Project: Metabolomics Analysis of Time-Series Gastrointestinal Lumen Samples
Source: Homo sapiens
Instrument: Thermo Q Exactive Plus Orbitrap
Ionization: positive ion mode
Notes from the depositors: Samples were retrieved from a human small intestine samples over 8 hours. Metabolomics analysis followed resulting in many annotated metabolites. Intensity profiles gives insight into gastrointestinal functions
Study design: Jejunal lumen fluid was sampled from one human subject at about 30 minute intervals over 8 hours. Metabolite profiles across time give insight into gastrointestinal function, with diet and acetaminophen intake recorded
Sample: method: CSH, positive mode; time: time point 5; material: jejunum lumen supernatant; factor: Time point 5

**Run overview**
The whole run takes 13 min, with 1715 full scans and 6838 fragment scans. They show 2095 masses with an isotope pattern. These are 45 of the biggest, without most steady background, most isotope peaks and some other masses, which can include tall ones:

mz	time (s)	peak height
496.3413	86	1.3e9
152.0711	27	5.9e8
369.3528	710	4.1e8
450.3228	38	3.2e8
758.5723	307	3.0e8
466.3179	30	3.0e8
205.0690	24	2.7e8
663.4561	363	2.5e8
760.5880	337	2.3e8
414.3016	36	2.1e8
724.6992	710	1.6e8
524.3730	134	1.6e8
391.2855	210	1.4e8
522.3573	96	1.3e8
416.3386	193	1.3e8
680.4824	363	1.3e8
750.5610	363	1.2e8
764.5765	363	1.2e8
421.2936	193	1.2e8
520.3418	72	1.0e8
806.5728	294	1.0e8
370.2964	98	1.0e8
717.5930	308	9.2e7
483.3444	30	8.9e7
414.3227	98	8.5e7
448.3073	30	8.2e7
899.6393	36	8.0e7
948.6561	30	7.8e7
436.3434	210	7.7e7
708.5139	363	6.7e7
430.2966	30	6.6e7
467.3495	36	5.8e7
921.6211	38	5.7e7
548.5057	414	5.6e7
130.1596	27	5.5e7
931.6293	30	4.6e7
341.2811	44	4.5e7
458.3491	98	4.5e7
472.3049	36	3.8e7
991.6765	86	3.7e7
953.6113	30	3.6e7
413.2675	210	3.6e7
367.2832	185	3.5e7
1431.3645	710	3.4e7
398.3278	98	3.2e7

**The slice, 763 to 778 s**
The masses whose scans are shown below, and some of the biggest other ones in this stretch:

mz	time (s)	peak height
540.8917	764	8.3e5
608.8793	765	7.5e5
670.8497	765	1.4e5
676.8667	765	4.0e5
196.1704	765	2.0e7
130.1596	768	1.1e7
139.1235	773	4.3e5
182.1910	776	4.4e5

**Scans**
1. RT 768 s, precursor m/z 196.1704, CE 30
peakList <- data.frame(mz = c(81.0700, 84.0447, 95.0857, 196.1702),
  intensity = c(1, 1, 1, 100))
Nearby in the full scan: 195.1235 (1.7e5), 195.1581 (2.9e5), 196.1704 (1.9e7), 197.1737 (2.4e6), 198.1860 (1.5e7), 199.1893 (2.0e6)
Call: The ion is C12H22NO+.
Fragment ions: 196.1702: C12H22NO+ (precursor); 95.0857: C7H11+ (loss of C5H11NO); 84.0447: C4H6NO+ (loss of C8H16); 81.0700: C6H9+ (loss of C6H13NO)

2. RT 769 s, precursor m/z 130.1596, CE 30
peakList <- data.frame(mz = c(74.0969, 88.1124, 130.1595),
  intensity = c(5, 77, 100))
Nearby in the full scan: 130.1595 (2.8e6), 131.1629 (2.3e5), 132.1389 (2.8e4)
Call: The ion is C8H20N+.
Fragment ions: 130.1595: C8H20N+ (precursor); 88.1124: C5H14N+ (loss of C3H6); 74.0969: C4H12N+ (loss of C4H8)

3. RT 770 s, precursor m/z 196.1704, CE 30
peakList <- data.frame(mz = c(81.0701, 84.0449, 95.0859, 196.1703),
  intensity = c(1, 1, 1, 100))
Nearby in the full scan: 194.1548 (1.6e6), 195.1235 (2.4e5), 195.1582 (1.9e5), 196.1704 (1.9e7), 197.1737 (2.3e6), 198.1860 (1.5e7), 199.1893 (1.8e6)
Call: The ion is C12H22NO+.
Fragment ions: 196.1703: C12H22NO+ (precursor); 95.0859: C7H11+ (loss of C5H11NO); 84.0449: C4H6NO+ (loss of C8H16); 81.0701: C6H9+ (loss of C6H13NO)

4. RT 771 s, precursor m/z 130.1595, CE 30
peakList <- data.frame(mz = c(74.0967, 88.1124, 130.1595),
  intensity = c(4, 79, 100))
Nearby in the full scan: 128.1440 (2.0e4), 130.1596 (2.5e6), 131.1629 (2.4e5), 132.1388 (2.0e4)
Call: The ion is C8H20N+. Class: Organonitrogen compounds.
Fragment ions: 130.1595: C8H20N+ (precursor); 88.1124: C5H14N+ (loss of C3H6); 74.0967: C4H12N+ (loss of C4H8)

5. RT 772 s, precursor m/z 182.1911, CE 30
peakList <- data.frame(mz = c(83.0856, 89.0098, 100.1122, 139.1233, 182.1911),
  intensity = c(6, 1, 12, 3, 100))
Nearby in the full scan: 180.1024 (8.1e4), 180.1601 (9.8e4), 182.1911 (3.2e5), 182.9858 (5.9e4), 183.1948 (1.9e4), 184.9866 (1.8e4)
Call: The ion is C12H24N+.
Fragment ions: 182.1911: C12H24N+ (precursor); 100.1122: C6H14N+ (loss of C6H10); 83.0856: C6H11+ (loss of C6H13N)

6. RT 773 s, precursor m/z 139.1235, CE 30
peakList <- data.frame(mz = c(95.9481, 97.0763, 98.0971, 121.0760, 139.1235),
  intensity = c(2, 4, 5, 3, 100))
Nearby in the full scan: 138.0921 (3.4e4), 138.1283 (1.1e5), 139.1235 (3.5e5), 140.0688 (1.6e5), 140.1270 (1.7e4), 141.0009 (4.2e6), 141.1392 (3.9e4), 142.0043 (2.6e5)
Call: The ion is C8H15N2+.
Fragment ions: 139.1235: C8H15N2+ (precursor); 98.0971: C6H12N+ (loss of C2H3N); 97.0763: C5H9N2+ (loss of C3H6)

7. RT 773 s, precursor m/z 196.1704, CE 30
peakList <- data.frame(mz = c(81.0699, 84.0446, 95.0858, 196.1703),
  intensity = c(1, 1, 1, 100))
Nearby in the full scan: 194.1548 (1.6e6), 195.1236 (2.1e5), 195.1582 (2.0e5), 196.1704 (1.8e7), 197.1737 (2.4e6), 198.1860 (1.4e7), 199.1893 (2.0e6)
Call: The ion is C12H22NO+.
Fragment ions: 196.1703: C12H22NO+ (precursor); 95.0858: C7H11+ (loss of C5H11NO); 84.0446: C4H6NO+ (loss of C8H16); 81.0699: C6H9+ (loss of C6H13NO)

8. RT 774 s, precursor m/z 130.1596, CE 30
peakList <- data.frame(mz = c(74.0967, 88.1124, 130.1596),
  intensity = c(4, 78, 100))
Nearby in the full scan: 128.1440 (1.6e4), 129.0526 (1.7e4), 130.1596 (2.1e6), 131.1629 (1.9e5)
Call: The ion is C8H20N+.
Fragment ions: 130.1596: C8H20N+ (precursor); 88.1124: C5H14N+ (loss of C3H6); 74.0967: C4H12N+ (loss of C4H8)

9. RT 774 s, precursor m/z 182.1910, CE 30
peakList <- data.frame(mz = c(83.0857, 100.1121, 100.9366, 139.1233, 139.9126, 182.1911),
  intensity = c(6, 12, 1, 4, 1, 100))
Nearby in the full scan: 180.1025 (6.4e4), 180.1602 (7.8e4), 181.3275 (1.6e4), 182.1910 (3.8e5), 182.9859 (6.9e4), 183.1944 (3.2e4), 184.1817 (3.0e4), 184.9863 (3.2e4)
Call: The ion is C12H24N+.
Fragment ions: 182.1911: C12H24N+ (precursor); 100.1121: C6H14N+ (loss of C6H10); 83.0857: C6H11+ (loss of C6H13N)

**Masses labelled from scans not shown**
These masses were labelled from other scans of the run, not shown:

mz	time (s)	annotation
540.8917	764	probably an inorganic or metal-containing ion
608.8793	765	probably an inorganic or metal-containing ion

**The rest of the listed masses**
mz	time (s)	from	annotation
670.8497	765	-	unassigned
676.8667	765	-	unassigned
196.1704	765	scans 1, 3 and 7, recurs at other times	C12H22NO+ (perhaps background, or a peak's tail)
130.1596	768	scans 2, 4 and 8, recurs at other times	C8H20N+ (perhaps background, or a peak's tail)
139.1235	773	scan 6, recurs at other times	C8H15N2+ (perhaps background, or a peak's tail)
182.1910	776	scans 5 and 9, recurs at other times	C12H24N+ (perhaps background, or a peak's tail)